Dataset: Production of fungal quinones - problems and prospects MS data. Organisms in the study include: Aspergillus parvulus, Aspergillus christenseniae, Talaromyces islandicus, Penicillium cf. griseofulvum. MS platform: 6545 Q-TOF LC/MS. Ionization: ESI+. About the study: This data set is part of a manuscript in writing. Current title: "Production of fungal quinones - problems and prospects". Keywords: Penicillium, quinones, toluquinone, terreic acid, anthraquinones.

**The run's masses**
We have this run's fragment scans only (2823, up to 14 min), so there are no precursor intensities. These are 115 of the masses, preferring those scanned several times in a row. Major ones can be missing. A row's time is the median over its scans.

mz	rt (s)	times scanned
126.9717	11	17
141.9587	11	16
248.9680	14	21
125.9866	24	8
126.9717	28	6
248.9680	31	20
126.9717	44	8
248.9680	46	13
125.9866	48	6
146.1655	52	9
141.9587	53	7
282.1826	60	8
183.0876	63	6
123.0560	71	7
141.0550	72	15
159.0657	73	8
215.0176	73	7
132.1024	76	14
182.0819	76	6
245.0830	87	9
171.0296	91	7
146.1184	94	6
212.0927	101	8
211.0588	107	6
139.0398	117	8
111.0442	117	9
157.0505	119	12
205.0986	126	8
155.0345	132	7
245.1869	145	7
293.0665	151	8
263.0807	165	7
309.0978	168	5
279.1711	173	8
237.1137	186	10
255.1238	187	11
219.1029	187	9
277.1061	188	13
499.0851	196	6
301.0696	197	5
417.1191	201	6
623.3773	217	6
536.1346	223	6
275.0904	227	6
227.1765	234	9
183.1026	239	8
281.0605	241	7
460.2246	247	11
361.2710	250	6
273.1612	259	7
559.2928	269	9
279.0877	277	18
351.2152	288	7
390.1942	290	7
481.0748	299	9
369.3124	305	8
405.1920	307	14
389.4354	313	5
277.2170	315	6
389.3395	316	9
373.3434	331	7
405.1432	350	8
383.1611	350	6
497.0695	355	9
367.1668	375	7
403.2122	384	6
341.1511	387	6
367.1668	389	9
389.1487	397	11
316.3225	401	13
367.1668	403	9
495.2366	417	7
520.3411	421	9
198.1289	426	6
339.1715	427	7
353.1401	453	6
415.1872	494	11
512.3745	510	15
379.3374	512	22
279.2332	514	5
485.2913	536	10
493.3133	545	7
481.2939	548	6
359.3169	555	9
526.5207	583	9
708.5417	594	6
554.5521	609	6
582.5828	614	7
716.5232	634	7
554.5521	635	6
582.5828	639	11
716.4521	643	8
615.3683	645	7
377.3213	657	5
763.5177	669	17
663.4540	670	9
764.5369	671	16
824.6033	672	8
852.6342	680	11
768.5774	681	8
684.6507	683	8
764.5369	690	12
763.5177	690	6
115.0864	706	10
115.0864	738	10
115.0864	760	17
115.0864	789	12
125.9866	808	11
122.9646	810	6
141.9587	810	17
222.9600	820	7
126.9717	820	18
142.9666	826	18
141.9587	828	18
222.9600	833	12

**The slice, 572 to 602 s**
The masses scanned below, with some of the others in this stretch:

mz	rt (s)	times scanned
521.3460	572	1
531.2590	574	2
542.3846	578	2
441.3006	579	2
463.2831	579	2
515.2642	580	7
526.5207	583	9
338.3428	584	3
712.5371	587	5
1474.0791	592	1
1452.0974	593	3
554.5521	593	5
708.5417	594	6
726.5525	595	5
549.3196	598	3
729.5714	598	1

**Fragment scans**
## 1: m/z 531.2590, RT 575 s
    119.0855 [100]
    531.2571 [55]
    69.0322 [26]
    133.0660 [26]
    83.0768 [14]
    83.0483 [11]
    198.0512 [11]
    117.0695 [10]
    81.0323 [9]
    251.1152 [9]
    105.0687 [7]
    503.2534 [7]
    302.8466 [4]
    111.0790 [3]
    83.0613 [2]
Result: By mass alone: 119.0855 C9H11+, 117.0695 C9H9+.

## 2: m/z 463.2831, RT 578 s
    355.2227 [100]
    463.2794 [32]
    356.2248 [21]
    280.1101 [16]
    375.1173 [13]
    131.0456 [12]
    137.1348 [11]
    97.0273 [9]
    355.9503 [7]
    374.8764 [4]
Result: Tentative composition C28H40NaO4+. A better scan would help confirm this. Confidence 0.79.
Structure candidates for C28H40O4 [M+Na]+, most likely first: Jiangxienone, CC(C)C(C)C=CC(C)C1CCC2C(=CC(=O)OC3(C)CCC=CC3=O)C(=O)CCC21C (0.29) | none of these (0.71)
Fragment ions: 97.0273: C5H5O2+ | 131.0456: C7H8NaO+ | 463.2794: C28H40NaO4+ (precursor)

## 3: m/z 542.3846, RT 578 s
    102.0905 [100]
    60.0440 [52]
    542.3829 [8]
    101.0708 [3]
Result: By mass alone: 60.0440 C2H6NO+. Candidate ion formulas, none certain: C33H52NO5+, score 0.25.

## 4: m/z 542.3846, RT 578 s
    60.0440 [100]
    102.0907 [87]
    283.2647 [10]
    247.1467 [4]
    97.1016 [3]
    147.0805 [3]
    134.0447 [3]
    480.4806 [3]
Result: By mass alone: 60.0440 C2H6NO+. Candidate ion formulas, none certain: C33H52NO5+, score 0.34.

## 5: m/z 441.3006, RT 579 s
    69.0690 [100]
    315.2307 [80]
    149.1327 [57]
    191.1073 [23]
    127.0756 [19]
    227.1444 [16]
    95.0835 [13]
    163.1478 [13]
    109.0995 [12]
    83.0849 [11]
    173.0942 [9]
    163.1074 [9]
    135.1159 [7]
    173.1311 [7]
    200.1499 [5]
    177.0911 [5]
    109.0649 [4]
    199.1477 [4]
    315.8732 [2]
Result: Ion C28H41O4+, likely [M+H]+ of C28H40O4; structure open. A better scan would help confirm this. Confidence 0.79.
Structure candidates for C28H40O4 [M+H]+, most likely first: Jiangxienone, CC(C)C(C)C=CC(C)C1CCC2C(=CC(=O)OC3(C)CCC=CC3=O)C(=O)CCC21C (0.12) | none of these (0.88)
Fragment ions: 69.0690: C5H9+ | 83.0849: C6H11+ | 109.0649: C7H9O+ | 109.0995: C8H13+ | 127.0756: C7H11O2+ | 135.1159: C10H15+ | 149.1327: C11H17+ | 163.1478: C12H19+ | 173.0942: C12H13O+ | 173.1311: C13H17+ | 177.0911: C11H13O2+ | 191.1073: C12H15O2+ | 315.2307: C21H31O2+

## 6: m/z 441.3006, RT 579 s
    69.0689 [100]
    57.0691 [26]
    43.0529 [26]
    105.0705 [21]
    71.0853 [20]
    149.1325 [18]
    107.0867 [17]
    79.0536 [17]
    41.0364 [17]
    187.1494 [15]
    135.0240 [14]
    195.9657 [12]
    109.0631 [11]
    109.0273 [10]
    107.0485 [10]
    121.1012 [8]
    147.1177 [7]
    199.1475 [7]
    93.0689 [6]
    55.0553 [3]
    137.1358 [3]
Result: Ion C28H41O4+, likely [M+H]+ of C28H40O4; structure open. A better scan would help confirm this. Confidence 0.79.
Structure candidates for C28H40O4 [M+H]+, most likely first: Jiangxienone, CC(C)C(C)C=CC(C)C1CCC2C(=CC(=O)OC3(C)CCC=CC3=O)C(=O)CCC21C (0.14) | none of these (0.86)
Fragment ions: 43.0529: C3H7+ | 57.0691: C4H9+ | 69.0689: C5H9+ | 71.0853: C5H11+ | 79.0536: C6H7+ | 93.0689: C7H9+ | 105.0705: C8H9+ | 107.0485: C7H7O+ | 109.0273: C6H5O2+ | 109.0631: C7H9O+ | 121.1012: C9H13+ | 147.1177: C11H15+ | 149.1325: C11H17+ | 199.1475: C15H19+

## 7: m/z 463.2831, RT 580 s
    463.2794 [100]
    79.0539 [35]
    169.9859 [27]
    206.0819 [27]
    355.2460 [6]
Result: Appears at about the same time as scan 5, and the two masses fit one molecule, C28H40O4, as [M+H]+ there and [M+Na]+ here. So this ion is probably C28H40NaO4+.

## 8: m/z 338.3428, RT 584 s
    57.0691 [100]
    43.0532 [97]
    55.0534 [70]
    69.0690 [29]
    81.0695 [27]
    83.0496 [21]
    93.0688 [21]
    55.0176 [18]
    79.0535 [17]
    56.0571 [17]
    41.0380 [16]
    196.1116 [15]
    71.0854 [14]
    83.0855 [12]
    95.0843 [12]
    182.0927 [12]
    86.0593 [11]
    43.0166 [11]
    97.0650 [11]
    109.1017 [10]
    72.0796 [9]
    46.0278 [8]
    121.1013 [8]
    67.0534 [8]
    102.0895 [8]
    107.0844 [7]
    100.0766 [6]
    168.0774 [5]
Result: Ion C22H44NO+, likely [M+H]+ of C22H43NO; structure open. Confidence 0.90. Class: Fatty Acyls.
Fragment ions: 41.0380: C3H5+ | 43.0166: C2H3O+ | 43.0532: C3H7+ | 46.0278: CH4NO+ | 55.0176: C3H3O+ | 55.0534: C4H7+ | 57.0691: C4H9+ | 67.0534: C5H7+ | 69.0690: C5H9+ | 71.0854: C5H11+ | 72.0796: C4H10N+ | 79.0535: C6H7+ | 81.0695: C6H9+ | 83.0496: C5H7O+ | 83.0855: C6H11+ | 86.0593: C4H8NO+ | 93.0688: C7H9+ | 95.0843: C7H11+ | 97.0650: C6H9O+ | 100.0766: C5H10NO+ | 102.0895: C5H12NO+ | 107.0844: C8H11+ | 109.1017: C8H13+ | 121.1013: C9H13+

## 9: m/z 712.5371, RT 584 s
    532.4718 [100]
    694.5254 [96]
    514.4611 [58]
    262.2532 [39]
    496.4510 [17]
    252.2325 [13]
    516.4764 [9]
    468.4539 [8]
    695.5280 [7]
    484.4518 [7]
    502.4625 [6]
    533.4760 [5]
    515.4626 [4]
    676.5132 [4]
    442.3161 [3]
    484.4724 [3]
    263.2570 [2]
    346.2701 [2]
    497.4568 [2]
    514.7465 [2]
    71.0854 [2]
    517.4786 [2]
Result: Probably HexCer 34:3;O3, C40H73NO9, as [M+H]+. A better scan would help confirm this. Confidence 0.82.
Fragment ions: 252.2325: C16H30NO+ | 262.2532: C18H32N+ | 468.4539: C33H58N+ | 484.4518: C33H58NO+ | 502.4625: C33H60NO2+ | 514.4611: C34H60NO2+ | 516.4764: C34H62NO2+ | 532.4718: C34H62NO3+ | 694.5254: C40H72NO8+ (loss of H2O)

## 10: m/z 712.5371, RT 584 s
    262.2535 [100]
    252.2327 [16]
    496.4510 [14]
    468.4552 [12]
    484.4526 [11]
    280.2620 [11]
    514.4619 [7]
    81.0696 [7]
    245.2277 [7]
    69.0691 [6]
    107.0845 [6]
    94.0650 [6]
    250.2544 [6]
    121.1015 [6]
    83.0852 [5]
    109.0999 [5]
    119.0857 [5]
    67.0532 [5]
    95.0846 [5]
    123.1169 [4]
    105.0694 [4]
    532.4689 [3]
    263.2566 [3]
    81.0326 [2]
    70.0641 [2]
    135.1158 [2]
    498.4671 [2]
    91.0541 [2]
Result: Probably HexCer 34:3;O3, C40H73NO9, as [M+H]+. Confidence 0.86.
Fragment ions: 67.0532: C5H7+ | 69.0691: C5H9+ | 81.0696: C6H9+ | 83.0852: C6H11+ | 94.0650: C6H8N+ | 95.0846: C7H11+ | 107.0845: C8H11+ | 109.0999: C8H13+ | 119.0857: C9H11+ | 121.1015: C9H13+ | 245.2277: C18H29+ | 252.2327: C16H30NO+ | 262.2535: C18H32N+ | 280.2620: C18H34NO+ | 468.4552: C33H58N+ | 484.4526: C33H58NO+ | 514.4619: C34H60NO2+

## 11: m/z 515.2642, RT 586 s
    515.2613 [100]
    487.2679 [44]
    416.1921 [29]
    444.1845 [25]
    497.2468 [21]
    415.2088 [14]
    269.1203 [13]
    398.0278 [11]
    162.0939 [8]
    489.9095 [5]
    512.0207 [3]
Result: Losses from the precursor: H2O to 497.2468, CO to 487.2679.

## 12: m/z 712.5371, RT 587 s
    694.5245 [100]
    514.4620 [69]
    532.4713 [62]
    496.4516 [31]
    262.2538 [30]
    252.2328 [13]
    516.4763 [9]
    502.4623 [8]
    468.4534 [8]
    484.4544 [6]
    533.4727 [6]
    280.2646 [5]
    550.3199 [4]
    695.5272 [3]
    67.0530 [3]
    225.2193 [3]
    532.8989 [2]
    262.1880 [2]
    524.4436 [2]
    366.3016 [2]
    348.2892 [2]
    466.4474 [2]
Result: Probably HexCer 34:3;O3, C40H73NO9, as [M+H]+. A better scan would help confirm this. Confidence 0.87.
Fragment ions: 252.2328: C16H30NO+ | 262.2538: C18H32N+ | 280.2646: C18H34NO+ | 468.4534: C33H58N+ | 502.4623: C33H60NO2+ | 514.4620: C34H60NO2+ | 516.4763: C34H62NO2+ | 532.4713: C34H62NO3+ | 694.5245: C40H72NO8+ (loss of H2O)

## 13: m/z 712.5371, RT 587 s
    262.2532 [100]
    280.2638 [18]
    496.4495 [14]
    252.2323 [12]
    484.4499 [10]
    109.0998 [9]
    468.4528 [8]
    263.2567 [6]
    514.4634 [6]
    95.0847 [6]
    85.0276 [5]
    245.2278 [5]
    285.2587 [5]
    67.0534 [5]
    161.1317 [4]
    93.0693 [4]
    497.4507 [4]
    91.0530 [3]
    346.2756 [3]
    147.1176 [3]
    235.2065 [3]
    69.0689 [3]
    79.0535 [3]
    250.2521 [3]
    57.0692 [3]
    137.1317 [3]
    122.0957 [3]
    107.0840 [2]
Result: Probably HexCer 34:3;O3, C40H73NO9, as [M+H]+. Confidence 0.83.
Fragment ions: 67.0534: C5H7+ | 85.0276: C4H5O2+ | 95.0847: C7H11+ | 109.0998: C8H13+ | 161.1317: C12H17+ | 252.2323: C16H30NO+ | 262.2532: C18H32N+ | 280.2638: C18H34NO+ | 285.2587: C21H33+ | 468.4528: C33H58N+ | 484.4499: C33H58NO+ | 514.4634: C34H60NO2+

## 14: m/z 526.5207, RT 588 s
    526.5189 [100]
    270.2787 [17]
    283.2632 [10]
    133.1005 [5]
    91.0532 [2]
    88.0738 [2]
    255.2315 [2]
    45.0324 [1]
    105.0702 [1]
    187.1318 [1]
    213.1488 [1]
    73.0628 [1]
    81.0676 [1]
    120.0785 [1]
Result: Tentative composition C33H68NO3+. Confidence 0.79.
Structure candidates for C33H67NO3 [M+H]+, most likely first: CCCCCCCCCCCCCCCC(=O)OCCN(CCO)CCCCCCCCCCCCC (in silico) (0.13) | none of these (0.87)
Fragment ions: 45.0324: C2H5O+ | 91.0532: C7H7+ | 105.0702: C8H9+ | 133.1005: C10H13+ | 187.1318: C10H19O3+ | 213.1488: C12H21O3+ | 255.2315: C16H31O2+ | 270.2787: C17H36NO+ | 283.2632: C18H35O2+ | 526.5189: C33H68NO3+ (precursor)

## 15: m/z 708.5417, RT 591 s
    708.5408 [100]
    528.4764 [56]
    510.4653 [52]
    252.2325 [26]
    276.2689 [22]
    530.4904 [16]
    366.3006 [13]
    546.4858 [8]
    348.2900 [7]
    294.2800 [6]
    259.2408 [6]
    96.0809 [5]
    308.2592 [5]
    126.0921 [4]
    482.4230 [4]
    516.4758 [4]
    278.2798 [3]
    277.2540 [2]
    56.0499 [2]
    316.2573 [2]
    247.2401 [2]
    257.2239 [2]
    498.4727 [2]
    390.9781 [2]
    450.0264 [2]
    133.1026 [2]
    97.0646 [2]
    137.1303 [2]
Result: Tentative composition C41H74NO8+. A better scan would help confirm this. Confidence 0.76.
Fragment ions: 96.0809: C6H10N+ | 126.0921: C7H12NO+ | 252.2325: C16H30NO+ | 259.2408: C19H31+ | 276.2689: C19H34N+ | 277.2540: C19H33O+ | 294.2800: C19H36NO+ | 308.2592: C19H34NO2+ | 348.2900: C22H38NO2+ | 366.3006: C22H40NO3+ | 482.4230: C29H56NO4+ | 510.4653: C35H60NO+ | 516.4758: C34H62NO2+ | 528.4764: C35H62NO2+ | 530.4904: C35H64NO2+ | 546.4858: C35H64NO3+ | 708.5408: C41H74NO8+ (precursor)

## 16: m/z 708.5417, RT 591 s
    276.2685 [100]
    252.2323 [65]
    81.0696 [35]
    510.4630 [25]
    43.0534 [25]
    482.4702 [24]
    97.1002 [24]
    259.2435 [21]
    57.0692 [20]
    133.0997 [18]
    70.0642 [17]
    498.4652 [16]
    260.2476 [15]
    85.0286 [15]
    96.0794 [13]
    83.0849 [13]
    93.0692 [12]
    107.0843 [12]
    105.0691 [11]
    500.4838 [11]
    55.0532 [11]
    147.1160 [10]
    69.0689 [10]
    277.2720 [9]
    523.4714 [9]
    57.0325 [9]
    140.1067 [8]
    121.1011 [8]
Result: Ion C41H74NO8+, likely [M+H]+ of C41H73NO8; structure open. Confidence 0.71.
Fragment ions: 43.0534: C3H7+ | 55.0532: C4H7+ | 57.0325: C3H5O+ | 57.0692: C4H9+ | 69.0689: C5H9+ | 70.0642: C4H8N+ | 81.0696: C6H9+ | 83.0849: C6H11+ | 85.0286: C4H5O2+ | 93.0692: C7H9+ | 96.0794: C6H10N+ | 97.1002: C7H13+ | 105.0691: C8H9+ | 107.0843: C8H11+ | 121.1011: C9H13+ | 133.0997: C10H13+ | 140.1067: C8H14NO+ | 147.1160: C11H15+ | 252.2323: C16H30NO+ | 259.2435: C19H31+ | 276.2685: C19H34N+ | 482.4702: C34H60N+ | 498.4652: C34H60NO+ | 500.4838: C34H62NO+ | 510.4630: C35H60NO+ | 523.4714: C33H63O4+

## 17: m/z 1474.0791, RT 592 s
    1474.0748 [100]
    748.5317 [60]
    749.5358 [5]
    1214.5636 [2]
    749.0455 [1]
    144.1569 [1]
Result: The ion is C82H150N2NaO18+. Another ion of the same compound would help confirm this.

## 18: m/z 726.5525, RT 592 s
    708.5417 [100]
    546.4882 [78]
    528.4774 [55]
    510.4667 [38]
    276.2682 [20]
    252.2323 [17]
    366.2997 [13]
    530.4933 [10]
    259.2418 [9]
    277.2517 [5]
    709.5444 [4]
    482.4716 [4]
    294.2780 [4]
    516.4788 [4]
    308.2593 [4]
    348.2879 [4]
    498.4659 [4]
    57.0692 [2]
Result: Probably HexCer 35:3;O3, C41H75NO9, as [M+H]+. Confidence 0.88.
Fragment ions: 252.2323: C16H30NO+ | 259.2418: C19H31+ | 276.2682: C19H34N+ | 277.2517: C19H33O+ | 294.2780: C19H36NO+ | 366.2997: C22H40NO3+ | 482.4716: C34H60N+ | 528.4774: C35H62NO2+ | 530.4933: C35H64NO2+ | 546.4882: C35H64NO3+ | 708.5417: C41H74NO8+ (loss of H2O)

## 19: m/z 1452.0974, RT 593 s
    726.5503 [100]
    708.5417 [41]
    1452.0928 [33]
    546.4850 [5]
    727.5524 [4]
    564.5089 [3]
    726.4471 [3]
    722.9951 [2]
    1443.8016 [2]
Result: Comes out with scan 18, and together they fit one molecule, C41H75NO9, as [M+H]+ there and [2M+H]+ here. The ion is then C82H151N2O18+.

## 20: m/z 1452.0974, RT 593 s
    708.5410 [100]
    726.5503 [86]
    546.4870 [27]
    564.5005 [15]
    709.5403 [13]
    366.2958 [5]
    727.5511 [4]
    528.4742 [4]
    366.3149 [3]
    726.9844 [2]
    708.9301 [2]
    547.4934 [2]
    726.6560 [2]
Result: Appears at about the same time as scan 18, and together they fit one molecule, C41H75NO9, as [M+H]+ there and [2M+H]+ here. The ion is then C82H151N2O18+.

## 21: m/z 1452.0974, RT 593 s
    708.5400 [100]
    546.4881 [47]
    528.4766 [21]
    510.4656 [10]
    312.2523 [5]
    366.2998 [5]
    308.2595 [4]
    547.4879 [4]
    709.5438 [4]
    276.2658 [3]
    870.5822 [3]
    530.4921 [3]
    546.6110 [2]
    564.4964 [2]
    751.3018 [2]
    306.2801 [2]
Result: Elutes with scan 18, and together they fit one molecule, C41H75NO9, as [M+H]+ there and [2M+H]+ here. That would make the ion C82H151N2O18+.

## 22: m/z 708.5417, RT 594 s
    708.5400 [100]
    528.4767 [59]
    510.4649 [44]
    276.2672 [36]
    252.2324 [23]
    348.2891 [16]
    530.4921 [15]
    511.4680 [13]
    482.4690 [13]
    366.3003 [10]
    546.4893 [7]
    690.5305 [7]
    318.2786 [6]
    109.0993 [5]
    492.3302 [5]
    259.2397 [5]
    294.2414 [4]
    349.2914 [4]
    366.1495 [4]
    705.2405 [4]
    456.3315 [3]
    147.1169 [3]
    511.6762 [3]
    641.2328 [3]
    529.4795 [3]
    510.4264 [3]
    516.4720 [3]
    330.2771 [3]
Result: Elutes with scan 18, and together they fit one molecule, C41H75NO9, as [M+H]+ there and [M+H-H2O]+ here. Without that clue: Tentatively the lipid HexCer 35:4;O2 (C41H73NO8, [M+H]+). Confidence 0.59.
Fragment ions: 109.0993: C8H13+ | 147.1169: C11H15+ | 252.2324: C16H30NO+ | 259.2397: C19H31+ | 276.2672: C19H34N+ | 294.2414: C18H32NO2+ | 318.2786: C21H36NO+ | 330.2771: C22H36NO+ | 348.2891: C22H38NO2+ | 366.3003: C22H40NO3+ | 456.3315: C25H46NO6+ | 482.4690: C34H60N+ | 492.3302: C28H46NO6+ | 510.4649: C35H60NO+ | 528.4767: C35H62NO2+ | 530.4921: C35H64NO2+ | 546.4893: C35H64NO3+ | 690.5305: C41H72NO7+ (loss of H2O) | 708.5400: C41H74NO8+ (precursor)

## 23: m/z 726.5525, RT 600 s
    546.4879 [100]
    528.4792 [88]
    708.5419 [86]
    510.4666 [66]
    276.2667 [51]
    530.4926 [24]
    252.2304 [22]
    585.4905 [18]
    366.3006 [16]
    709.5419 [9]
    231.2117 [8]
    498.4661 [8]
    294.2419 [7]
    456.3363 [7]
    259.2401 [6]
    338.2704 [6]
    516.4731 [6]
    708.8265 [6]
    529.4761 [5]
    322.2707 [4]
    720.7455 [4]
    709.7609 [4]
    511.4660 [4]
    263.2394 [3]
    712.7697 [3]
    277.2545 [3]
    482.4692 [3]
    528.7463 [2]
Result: Probably HexCer 35:3;O3, C41H75NO9, as [M+H]+. Confidence 0.87.
Fragment ions: 231.2117: C17H27+ | 252.2304: C16H30NO+ | 259.2401: C19H31+ | 276.2667: C19H34N+ | 294.2419: C18H32NO2+ | 322.2707: C20H36NO2+ | 338.2704: C20H36NO3+ | 366.3006: C22H40NO3+ | 498.4661: C34H60NO+ | 516.4731: C34H62NO2+ | 528.4792: C35H62NO2+ | 530.4926: C35H64NO2+ | 546.4879: C35H64NO3+ | 585.4905: C38H65O4+ | 708.5419: C41H74NO8+ (loss of H2O)

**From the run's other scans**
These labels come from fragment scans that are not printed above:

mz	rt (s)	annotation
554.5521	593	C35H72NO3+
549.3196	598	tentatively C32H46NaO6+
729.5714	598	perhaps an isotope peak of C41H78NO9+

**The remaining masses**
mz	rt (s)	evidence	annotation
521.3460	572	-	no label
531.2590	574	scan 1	no label
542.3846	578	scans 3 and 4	no label
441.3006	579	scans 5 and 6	probably C28H40O4 [M+H]+
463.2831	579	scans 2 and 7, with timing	probably [M+Na]+ of the molecule that gives 441.3006 (C28H40O4)
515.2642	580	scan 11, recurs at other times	no label (perhaps background, or a peak's tail)
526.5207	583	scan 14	tentatively C33H68NO3+
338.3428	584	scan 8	probably C22H43NO [M+H]+
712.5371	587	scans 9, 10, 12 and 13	likely HexCer 34:3;O3, C40H73NO9 [M+H]+
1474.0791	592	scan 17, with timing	probably [2M+Na]+ of the molecule that gives 726.5525 (likely HexCer 35:3;O3)
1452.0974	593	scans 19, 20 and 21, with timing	probably [2M+H]+ of the molecule that gives 726.5525 (likely HexCer 35:3;O3)
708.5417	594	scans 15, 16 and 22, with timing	tentatively HexCer 35:4;O2, C41H73NO8 [M+H]+, though it may just be [M+H-H2O]+ of the molecule that gives 726.5525 (likely HexCer 35:3;O3)
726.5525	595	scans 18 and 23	likely HexCer 35:3;O3, C41H75NO9 [M+H]+

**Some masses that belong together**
- At 579 s, 2 masses probably come from one molecule, C28H40O4: 441.3006 [M+H]+ and 463.2831 [M+Na]+.
- At 595 s, 3 masses probably come from one molecule, likely HexCer 35:3;O3 (C41H75NO9): 726.5525 [M+H]+, 1452.0974 [2M+H]+ and 1474.0791 [2M+Na]+.